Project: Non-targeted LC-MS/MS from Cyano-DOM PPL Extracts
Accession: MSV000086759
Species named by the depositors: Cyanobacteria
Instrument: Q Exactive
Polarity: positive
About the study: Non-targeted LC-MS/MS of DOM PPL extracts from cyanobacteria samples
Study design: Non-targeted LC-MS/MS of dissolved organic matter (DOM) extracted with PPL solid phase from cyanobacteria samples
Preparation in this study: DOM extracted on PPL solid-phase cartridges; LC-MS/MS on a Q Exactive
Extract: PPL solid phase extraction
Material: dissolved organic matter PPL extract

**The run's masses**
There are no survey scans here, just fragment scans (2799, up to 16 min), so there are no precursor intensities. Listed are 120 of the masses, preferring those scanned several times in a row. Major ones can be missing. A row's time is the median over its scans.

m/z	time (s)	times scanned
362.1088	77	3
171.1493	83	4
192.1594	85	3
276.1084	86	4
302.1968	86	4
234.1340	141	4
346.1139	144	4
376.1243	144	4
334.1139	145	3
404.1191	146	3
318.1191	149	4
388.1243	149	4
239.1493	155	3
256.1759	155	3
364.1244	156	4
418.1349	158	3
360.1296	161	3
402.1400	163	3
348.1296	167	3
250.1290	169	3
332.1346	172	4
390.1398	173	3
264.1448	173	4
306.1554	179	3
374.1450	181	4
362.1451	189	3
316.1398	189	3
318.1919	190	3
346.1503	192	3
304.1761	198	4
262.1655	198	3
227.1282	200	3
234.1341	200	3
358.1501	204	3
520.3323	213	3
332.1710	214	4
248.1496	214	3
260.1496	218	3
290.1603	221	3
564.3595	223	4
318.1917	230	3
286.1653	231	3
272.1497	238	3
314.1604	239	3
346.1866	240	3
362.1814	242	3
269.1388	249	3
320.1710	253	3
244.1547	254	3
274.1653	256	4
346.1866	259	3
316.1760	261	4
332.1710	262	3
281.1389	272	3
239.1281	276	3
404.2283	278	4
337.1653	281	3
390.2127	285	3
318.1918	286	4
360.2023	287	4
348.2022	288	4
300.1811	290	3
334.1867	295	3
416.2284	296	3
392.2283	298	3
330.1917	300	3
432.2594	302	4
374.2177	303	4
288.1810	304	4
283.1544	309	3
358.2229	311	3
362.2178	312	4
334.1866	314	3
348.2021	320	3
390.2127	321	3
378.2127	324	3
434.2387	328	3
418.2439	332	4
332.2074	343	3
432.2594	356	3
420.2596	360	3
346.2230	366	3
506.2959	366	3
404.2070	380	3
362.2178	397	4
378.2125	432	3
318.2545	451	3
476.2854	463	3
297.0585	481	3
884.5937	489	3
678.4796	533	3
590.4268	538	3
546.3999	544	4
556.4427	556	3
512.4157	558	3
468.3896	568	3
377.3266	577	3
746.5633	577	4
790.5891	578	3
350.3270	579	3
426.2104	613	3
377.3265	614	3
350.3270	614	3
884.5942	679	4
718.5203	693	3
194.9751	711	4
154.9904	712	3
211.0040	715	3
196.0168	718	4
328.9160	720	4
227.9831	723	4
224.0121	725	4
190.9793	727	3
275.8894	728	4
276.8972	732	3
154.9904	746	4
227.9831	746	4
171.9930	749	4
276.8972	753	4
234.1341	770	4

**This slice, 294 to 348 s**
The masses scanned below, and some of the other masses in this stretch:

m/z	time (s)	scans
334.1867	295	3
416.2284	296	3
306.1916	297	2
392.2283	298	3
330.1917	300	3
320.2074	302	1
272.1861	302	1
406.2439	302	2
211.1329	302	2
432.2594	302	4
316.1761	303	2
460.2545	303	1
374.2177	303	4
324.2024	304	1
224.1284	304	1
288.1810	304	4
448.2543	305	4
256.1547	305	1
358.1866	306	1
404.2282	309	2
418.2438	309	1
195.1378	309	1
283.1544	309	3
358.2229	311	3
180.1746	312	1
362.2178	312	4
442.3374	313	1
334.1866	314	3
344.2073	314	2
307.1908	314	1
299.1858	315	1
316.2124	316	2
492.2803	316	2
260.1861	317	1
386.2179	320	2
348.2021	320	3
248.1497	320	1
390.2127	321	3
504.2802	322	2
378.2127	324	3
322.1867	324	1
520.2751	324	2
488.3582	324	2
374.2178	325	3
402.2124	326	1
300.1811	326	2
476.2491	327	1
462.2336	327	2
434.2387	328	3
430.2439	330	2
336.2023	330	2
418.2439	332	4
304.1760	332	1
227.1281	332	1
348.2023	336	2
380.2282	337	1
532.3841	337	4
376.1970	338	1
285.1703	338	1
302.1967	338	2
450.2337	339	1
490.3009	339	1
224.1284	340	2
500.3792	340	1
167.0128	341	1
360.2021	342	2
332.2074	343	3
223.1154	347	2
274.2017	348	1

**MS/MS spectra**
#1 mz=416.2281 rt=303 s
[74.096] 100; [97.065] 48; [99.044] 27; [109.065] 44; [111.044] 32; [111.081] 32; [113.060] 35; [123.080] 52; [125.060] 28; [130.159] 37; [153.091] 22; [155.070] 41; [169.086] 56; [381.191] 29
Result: Ion formula probably C20H34NO8+. This ion alone may not settle the call. Confidence 0.88.
Peak assignments: 74.096: C4H12N+; 97.065: C6H9O+; 99.044: C5H7O2+; 109.065: C7H9O+; 111.044: C6H7O2+; 111.081: C7H11O+; 113.060: C6H9O2+; 123.080: C8H11O+; 125.060: C7H9O2+; 130.159: C8H20N+; 153.091: C9H13O2+; 155.070: C8H11O3+; 169.086: C9H13O3+; 381.191: C20H29O7+ loss of H2O + NH3

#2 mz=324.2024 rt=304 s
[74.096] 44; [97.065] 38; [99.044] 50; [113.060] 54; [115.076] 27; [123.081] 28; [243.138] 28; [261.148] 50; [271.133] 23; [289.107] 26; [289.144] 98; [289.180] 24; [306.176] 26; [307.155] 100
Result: Ion formula probably C14H30NO7+. This ion alone may not settle the call. Confidence 0.85.
Peak assignments: 74.096: C4H12N+; 97.065: C6H9O+; 99.044: C5H7O2+; 113.060: C6H9O2+; 115.076: C6H11O2+; 123.081: C8H11O+

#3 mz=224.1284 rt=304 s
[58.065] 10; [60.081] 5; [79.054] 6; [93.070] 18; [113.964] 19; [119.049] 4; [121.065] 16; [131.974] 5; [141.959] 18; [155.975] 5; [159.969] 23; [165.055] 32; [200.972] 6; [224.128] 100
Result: Ion formula probably C12H18NO3+. Confidence 0.81.
Peak assignments: 58.065: C3H8N+ loss of C9H10O3; 60.081: C3H10N+ loss of C9H8O3; 79.054: C6H7+ loss of C6H11NO3; 93.070: C7H9+ loss of C5H9NO3; 119.049: C8H7O+ loss of C4H11NO2; 121.065: C8H9O+ loss of C4H9NO2; 165.055: C9H9O3+ loss of C3H9N; 224.128: precursor

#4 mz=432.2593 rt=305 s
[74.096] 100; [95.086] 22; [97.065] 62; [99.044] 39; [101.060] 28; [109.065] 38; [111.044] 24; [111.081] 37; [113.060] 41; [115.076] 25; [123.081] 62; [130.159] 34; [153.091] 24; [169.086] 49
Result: Ion formula probably C21H38NO8+. Confidence 0.89.
Peak assignments: 95.086: C7H11+; 97.065: C6H9O+; 99.044: C5H7O2+; 101.060: C5H9O2+; 109.065: C7H9O+; 111.044: C6H7O2+; 111.081: C7H11O+; 113.060: C6H9O2+; 115.076: C6H11O2+; 123.081: C8H11O+; 153.091: C9H13O2+; 169.086: C9H13O3+

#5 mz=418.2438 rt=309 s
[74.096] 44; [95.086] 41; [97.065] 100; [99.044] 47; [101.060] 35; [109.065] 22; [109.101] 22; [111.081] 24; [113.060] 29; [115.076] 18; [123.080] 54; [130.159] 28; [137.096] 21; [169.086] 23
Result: Ion formula probably C20H36NO8+. Confidence 0.80.
Peak assignments: 95.086: C7H11+; 97.065: C6H9O+; 99.044: C5H7O2+; 101.060: C5H9O2+; 109.065: C7H9O+; 109.101: C8H13+; 111.081: C7H11O+; 113.060: C6H9O2+; 115.076: C6H11O2+; 123.080: C8H11O+; 137.096: C9H13O+; 169.086: C9H13O3+

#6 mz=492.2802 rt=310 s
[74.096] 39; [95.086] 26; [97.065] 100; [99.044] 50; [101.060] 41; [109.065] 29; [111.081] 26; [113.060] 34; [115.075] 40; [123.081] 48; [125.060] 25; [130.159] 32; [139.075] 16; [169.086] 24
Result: Low-mass fragments fit 130.159 C8H20N+, 101.060 C5H9O2+, 95.086 C7H11+, 74.096 C4H12N+. Tentative formulas, best first: C23H42NO10+ 0.33; C27H42NO5S+ 0.23.

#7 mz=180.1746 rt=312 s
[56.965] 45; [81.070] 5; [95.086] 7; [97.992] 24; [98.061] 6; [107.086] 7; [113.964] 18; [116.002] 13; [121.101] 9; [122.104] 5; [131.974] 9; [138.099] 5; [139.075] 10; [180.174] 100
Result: Composition C12H22N+; not identified further. May be an in-source fragment.

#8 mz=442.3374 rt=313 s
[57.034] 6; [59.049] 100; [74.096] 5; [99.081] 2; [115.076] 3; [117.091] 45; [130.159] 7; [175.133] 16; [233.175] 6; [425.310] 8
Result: Likely PPG (7), CC(O)COC(C)COC(C)COC(C)COC(C)COC(C)COC(C)CO (C21H44O8, [M+NH4]+). Confidence 0.86.
Ranked candidates for C21H44O8 [M+NH4]+: PPG (7), CC(O)COC(C)COC(C)COC(C)COC(C)COC(C)COC(C)CO: 0.86; CC(O)COCC(C)OCC(C)OCC(C)OCC(C)OCC(C)OCC(C)O: 0.03; not listed: 0.11
Peak assignments: 57.034: C3H5O+; 59.049: C3H7O+; 117.091: C6H13O2+; 175.133: C9H19O3+; 233.175: C12H25O4+; 425.310: C21H45O8+ loss of NH3

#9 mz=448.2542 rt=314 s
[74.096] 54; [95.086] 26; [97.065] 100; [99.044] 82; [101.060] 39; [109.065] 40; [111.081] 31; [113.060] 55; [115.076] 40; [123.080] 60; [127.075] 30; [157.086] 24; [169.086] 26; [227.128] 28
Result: Ion formula probably C21H38NO9+. This ion alone may not settle the call. Confidence 0.70.
Peak assignments: 74.096: C4H12N+; 95.086: C7H11+; 97.065: C6H9O+; 99.044: C5H7O2+; 101.060: C5H9O2+; 109.065: C7H9O+; 111.081: C7H11O+; 113.060: C6H9O2+; 115.076: C6H11O2+; 123.080: C8H11O+; 127.075: C7H11O2+; 157.086: C8H13O3+; 169.086: C9H13O3+; 227.128: C12H19O4+

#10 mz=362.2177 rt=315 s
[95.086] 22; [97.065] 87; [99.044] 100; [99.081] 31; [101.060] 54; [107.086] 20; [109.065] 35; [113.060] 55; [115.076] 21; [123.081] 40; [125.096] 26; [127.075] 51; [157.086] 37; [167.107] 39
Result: C17H32NO7+; most likely C17H28O7 as [M+NH4]+. No structure assigned. Confidence 0.86.
Peak assignments: 95.086: C7H11+; 97.065: C6H9O+; 99.044: C5H7O2+; 99.081: C6H11O+; 101.060: C5H9O2+; 107.086: C8H11+; 109.065: C7H9O+; 113.060: C6H9O2+; 115.076: C6H11O2+; 123.081: C8H11O+; 125.096: C8H13O+; 127.075: C7H11O2+; 157.086: C8H13O3+; 167.107: C10H15O2+ loss of C7H17NO5

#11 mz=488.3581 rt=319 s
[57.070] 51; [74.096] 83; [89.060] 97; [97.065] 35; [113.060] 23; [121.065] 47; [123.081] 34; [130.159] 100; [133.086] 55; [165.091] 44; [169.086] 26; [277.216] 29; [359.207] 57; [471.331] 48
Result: Ion formula probably C26H50NO7+. Confidence 0.90.
Peak assignments: 57.070: C4H9+; 97.065: C6H9O+; 113.060: C6H9O2+; 121.065: C8H9O+; 123.081: C8H11O+; 165.091: C10H13O2+; 169.086: C9H13O3+; 359.207: C18H31O7+ loss of C8H19N; 471.331: C26H47O7+ loss of NH3

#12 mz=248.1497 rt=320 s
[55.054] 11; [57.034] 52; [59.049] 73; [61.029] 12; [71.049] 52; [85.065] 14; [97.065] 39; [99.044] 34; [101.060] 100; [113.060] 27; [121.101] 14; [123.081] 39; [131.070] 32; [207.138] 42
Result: C11H22NO5+; most likely C11H18O5 as [M+NH4]+. No structure assigned. Confidence 0.89.
Peak assignments: 55.054: C4H7+ loss of C7H15NO5; 57.034: C3H5O+ loss of C8H17NO4; 59.049: C3H7O+ loss of C8H15NO4; 61.029: C2H5O2+ loss of C9H17NO3; 71.049: C4H7O+ loss of C7H15NO4; 85.065: C5H9O+ loss of C6H13NO4; 97.065: C6H9O+ loss of C5H13NO4; 99.044: C5H7O2+ loss of C6H15NO3; 101.060: C5H9O2+ loss of C6H13NO3; 113.060: C6H9O2+ loss of C5H13NO3; 121.101: C9H13+; 123.081: C8H11O+; 131.070: C6H11O3+ loss of C5H11NO2

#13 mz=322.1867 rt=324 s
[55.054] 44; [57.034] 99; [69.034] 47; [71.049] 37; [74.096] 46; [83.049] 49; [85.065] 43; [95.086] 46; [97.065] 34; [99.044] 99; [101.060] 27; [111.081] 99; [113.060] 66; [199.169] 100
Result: Ion formula probably C14H28NO7+. Confidence 0.88.
Peak assignments: 55.054: C4H7+; 57.034: C3H5O+; 69.034: C4H5O+; 71.049: C4H7O+; 83.049: C5H7O+; 85.065: C5H9O+; 95.086: C7H11+; 97.065: C6H9O+; 99.044: C5H7O2+; 101.060: C5H9O2+; 111.081: C7H11O+; 113.060: C6H9O2+; 199.169: C12H23O2+ loss of C2H5NO5

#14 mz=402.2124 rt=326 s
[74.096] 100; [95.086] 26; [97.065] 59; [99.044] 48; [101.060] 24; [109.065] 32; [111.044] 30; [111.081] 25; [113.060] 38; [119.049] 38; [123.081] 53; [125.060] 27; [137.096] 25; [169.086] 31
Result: Ion formula probably C19H32NO8+. Confidence 0.51.
Peak assignments: 95.086: C7H11+; 97.065: C6H9O+; 99.044: C5H7O2+; 101.060: C5H9O2+; 109.065: C7H9O+; 111.044: C6H7O2+; 111.081: C7H11O+; 113.060: C6H9O2+; 119.049: C8H7O+; 123.081: C8H11O+; 125.060: C7H9O2+; 137.096: C9H13O+; 169.086: C9H13O3+

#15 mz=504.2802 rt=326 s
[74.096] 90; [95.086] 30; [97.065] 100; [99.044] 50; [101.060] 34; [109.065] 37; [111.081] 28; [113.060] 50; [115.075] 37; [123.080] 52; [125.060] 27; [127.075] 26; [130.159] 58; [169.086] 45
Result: Low-mass fragments fit 130.159 C8H20N+, 101.060 C5H9O2+, 95.086 C7H11+, 74.096 C4H12N+. Tentative formulas, best first: C24H42NO10+ 0.45.

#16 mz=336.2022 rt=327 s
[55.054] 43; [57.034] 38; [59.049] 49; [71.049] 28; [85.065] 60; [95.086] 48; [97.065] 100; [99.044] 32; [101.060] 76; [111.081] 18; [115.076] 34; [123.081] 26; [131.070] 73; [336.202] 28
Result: C15H30NO7+; most likely C15H26O7 as [M+NH4]+. No structure assigned. Confidence 0.84.
Peak assignments: 55.054: C4H7+; 57.034: C3H5O+; 59.049: C3H7O+; 71.049: C4H7O+; 85.065: C5H9O+; 95.086: C7H11+; 97.065: C6H9O+; 99.044: C5H7O2+; 101.060: C5H9O2+; 111.081: C7H11O+; 115.076: C6H11O2+; 123.081: C8H11O+; 131.070: C6H11O3+; 336.202: precursor

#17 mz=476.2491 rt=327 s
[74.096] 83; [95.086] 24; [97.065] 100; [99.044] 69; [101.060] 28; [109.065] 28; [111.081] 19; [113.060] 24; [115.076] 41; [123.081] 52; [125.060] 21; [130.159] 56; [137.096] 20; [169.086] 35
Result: Ion formula probably C22H38NO10+. Confidence 0.84.
Peak assignments: 95.086: C7H11+; 97.065: C6H9O+; 99.044: C5H7O2+; 101.060: C5H9O2+; 109.065: C7H9O+; 111.081: C7H11O+; 113.060: C6H9O2+; 115.076: C6H11O2+; 123.081: C8H11O+; 125.060: C7H9O2+; 137.096: C9H13O+; 169.086: C9H13O3+

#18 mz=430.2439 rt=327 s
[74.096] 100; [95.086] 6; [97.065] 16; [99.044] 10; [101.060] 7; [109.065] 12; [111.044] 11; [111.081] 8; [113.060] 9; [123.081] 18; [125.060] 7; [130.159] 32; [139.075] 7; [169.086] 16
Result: Ion formula probably C21H36NO8+. Confidence 0.89.
Peak assignments: 95.086: C7H11+; 97.065: C6H9O+; 99.044: C5H7O2+; 101.060: C5H9O2+; 109.065: C7H9O+; 111.044: C6H7O2+; 111.081: C7H11O+; 113.060: C6H9O2+; 123.081: C8H11O+; 125.060: C7H9O2+; 139.075: C8H11O2+; 169.086: C9H13O3+

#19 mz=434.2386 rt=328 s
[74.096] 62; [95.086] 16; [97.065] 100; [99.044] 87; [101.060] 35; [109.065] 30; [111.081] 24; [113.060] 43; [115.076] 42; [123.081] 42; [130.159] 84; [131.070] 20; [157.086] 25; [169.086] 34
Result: Ion formula probably C20H36NO9+. Confidence 0.62.
Peak assignments: 95.086: C7H11+; 97.065: C6H9O+; 99.044: C5H7O2+; 101.060: C5H9O2+; 109.065: C7H9O+; 111.081: C7H11O+; 113.060: C6H9O2+; 115.076: C6H11O2+; 123.081: C8H11O+; 131.070: C6H11O3+; 157.086: C8H13O3+; 169.086: C9H13O3+

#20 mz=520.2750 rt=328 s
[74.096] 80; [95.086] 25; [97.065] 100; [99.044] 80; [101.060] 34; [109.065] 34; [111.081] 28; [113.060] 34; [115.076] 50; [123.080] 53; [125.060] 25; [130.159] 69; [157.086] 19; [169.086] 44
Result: Low-mass fragments fit 130.159 C8H20N+, 101.060 C5H9O2+, 97.065 C6H9O+, 95.086 C7H11+, 74.096 C4H12N+. Tentative formulas, best first: C24H42NO11+ 0.45.

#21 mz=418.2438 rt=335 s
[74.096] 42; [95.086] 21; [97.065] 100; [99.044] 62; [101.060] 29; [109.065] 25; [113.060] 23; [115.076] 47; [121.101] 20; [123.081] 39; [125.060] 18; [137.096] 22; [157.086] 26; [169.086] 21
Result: Ion formula probably C20H36NO8+. Confidence 0.80.
Peak assignments: 95.086: C7H11+; 97.065: C6H9O+; 99.044: C5H7O2+; 101.060: C5H9O2+; 109.065: C7H9O+; 113.060: C6H9O2+; 115.076: C6H11O2+; 121.101: C9H13+; 123.081: C8H11O+; 125.060: C7H9O2+; 137.096: C9H13O+; 157.086: C8H13O3+; 169.086: C9H13O3+

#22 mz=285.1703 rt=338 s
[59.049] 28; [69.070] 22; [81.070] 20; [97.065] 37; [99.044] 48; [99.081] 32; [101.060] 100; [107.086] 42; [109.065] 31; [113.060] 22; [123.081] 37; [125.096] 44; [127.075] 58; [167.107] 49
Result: C15H25O5+; most likely C15H24O5 as [M+H]+. No structure assigned. Confidence 0.75.
Peak assignments: 59.049: C3H7O+; 69.070: C5H9+; 81.070: C6H9+; 97.065: C6H9O+ loss of C9H16O4; 99.044: C5H7O2+ loss of C10H18O3; 99.081: C6H11O+ loss of C9H14O4; 101.060: C5H9O2+ loss of C10H16O3; 107.086: C8H11+ loss of C7H14O5; 109.065: C7H9O+ loss of C8H16O4; 113.060: C6H9O2+ loss of C9H16O3; 123.081: C8H11O+ loss of C7H14O4; 125.096: C8H13O+ loss of C7H12O4; 127.075: C7H11O2+ loss of C8H14O3; 167.107: C10H15O2+ loss of C5H10O3

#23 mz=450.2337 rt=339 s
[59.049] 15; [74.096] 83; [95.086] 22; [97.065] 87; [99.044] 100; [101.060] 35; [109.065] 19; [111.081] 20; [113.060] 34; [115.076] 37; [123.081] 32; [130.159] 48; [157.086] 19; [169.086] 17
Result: Ion formula probably C20H36NO10+. Confidence 0.82.
Peak assignments: 59.049: C3H7O+; 95.086: C7H11+; 97.065: C6H9O+; 99.044: C5H7O2+; 101.060: C5H9O2+; 109.065: C7H9O+; 111.081: C7H11O+; 113.060: C6H9O2+; 115.076: C6H11O2+; 123.081: C8H11O+; 157.086: C8H13O3+; 169.086: C9H13O3+

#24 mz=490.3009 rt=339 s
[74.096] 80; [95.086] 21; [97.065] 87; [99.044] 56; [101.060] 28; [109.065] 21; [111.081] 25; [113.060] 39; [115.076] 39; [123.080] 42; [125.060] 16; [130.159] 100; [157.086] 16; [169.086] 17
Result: Ion formula probably C24H44NO9+. Confidence 0.87.
Peak assignments: 95.086: C7H11+; 97.065: C6H9O+; 99.044: C5H7O2+; 101.060: C5H9O2+; 109.065: C7H9O+; 111.081: C7H11O+; 113.060: C6H9O2+; 115.076: C6H11O2+; 123.080: C8H11O+; 125.060: C7H9O2+; 157.086: C8H13O3+; 169.086: C9H13O3+

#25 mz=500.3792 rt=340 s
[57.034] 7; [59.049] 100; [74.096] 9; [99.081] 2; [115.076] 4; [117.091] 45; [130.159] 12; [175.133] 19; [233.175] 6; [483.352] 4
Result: Likely PPG (8), CC(O)COC(C)COC(C)COC(C)COC(C)COC(C)COC(C)COC(C)CO (C24H50O9, [M+NH4]+). Confidence 0.72.
Ranked candidates for C24H50O9 [M+NH4]+: PPG (8), CC(O)COC(C)COC(C)COC(C)COC(C)COC(C)COC(C)COC(C)CO: 0.72; CC(O)COC(C)COC(C)COC(C)COCC(C)OCC(C)OCC(C)OCC(C)O: 0.06; not listed: 0.22
Peak assignments: 57.034: C3H5O+; 59.049: C3H7O+; 115.076: C6H11O2+; 117.091: C6H13O2+; 175.133: C9H19O3+; 233.175: C12H25O4+; 483.352: C24H51O9+ loss of NH3

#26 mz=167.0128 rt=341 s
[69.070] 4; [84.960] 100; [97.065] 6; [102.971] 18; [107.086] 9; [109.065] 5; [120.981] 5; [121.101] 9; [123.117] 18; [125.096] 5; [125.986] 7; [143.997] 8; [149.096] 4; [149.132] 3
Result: Likely calcium adduct ion: CaC5H7N2O2+. Confidence 0.54.

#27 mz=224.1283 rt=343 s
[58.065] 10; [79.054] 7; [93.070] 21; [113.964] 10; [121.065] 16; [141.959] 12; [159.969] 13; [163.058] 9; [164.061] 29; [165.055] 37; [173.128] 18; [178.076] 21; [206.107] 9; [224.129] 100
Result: Ion formula probably C12H18NO3+.

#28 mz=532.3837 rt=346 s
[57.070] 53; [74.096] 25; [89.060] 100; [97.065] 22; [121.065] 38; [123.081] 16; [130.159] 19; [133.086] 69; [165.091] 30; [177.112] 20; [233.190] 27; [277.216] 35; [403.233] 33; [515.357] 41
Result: Ion formula probably C28H54NO8+. Confidence 0.83.
Peak assignments: 57.070: C4H9+; 97.065: C6H9O+; 121.065: C8H9O+; 123.081: C8H11O+; 165.091: C10H13O2+; 233.190: C16H25O+; 277.216: C18H29O2+; 403.233: C20H35O8+ loss of C8H19N; 515.357: C28H51O8+ loss of NH3

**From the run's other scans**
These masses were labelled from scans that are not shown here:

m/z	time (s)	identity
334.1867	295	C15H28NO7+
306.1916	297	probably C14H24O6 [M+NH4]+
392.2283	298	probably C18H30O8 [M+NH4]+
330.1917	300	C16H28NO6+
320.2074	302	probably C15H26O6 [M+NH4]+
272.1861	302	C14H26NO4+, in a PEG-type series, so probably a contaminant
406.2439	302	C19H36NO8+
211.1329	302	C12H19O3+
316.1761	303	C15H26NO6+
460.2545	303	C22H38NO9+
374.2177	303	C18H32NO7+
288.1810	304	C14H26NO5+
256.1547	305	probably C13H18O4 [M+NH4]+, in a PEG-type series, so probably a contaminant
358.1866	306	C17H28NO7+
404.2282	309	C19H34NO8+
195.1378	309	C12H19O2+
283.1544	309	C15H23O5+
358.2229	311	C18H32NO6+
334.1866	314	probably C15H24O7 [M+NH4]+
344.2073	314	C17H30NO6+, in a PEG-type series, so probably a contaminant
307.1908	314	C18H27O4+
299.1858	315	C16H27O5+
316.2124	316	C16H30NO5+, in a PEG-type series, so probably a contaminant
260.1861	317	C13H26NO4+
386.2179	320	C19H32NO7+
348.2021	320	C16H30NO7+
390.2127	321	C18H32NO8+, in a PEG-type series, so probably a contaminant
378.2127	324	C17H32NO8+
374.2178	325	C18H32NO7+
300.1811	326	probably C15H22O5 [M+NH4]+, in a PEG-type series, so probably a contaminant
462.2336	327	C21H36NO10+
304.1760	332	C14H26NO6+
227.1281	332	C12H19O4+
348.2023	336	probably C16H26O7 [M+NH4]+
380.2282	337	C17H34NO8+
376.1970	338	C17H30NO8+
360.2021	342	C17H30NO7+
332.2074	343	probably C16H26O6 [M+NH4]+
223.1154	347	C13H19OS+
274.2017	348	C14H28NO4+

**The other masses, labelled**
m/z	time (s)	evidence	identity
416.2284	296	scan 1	tentatively C20H34NO8+
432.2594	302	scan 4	tentatively C21H38NO8+, in a PEG-type series, so probably a contaminant
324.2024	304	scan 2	tentatively C14H30NO7+
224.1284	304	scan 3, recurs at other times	tentatively C12H18NO3+ (perhaps background, or a peak's tail)
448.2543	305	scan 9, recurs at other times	tentatively C21H38NO9+ (perhaps background, or a peak's tail)
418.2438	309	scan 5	tentatively C20H36NO8+
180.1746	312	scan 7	probably C12H22N+
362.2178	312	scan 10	probably C17H28O7 [M+NH4]+
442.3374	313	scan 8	likely PPG (7), C21H44O8 [M+NH4]+, usually a lab contaminant
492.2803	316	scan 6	unknown
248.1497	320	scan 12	probably C11H18O5 [M+NH4]+
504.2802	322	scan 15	unknown
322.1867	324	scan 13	tentatively C14H28NO7+
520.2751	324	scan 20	unknown
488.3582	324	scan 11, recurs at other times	tentatively C26H50NO7+ (perhaps background, or a peak's tail)
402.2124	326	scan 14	tentatively C19H32NO8+
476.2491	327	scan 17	tentatively C22H38NO10+
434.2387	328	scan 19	tentatively C20H36NO9+, in a PEG-type series, so probably a contaminant
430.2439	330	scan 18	tentatively C21H36NO8+
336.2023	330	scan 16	probably C15H26O7 [M+NH4]+
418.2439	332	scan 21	tentatively C20H36NO8+
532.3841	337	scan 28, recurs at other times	tentatively C28H54NO8+ (perhaps background, or a peak's tail)
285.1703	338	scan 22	probably C15H24O5 [M+H]+
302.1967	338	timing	probably [M+NH4]+ of the molecule that gives 285.1703 (C15H24O5)
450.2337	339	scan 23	tentatively C20H36NO10+
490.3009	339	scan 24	tentatively C24H44NO9+
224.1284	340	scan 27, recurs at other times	tentatively C12H18NO3+ (perhaps background, or a peak's tail)
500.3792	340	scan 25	likely PPG (8), C24H50O9 [M+NH4]+, usually a lab contaminant
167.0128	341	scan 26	probably a calcium adduct ion

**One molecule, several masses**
- At 338 s, 2 masses probably come from one molecule, C15H24O5: 285.1703 [M+H]+ and 302.1967 [M+NH4]+.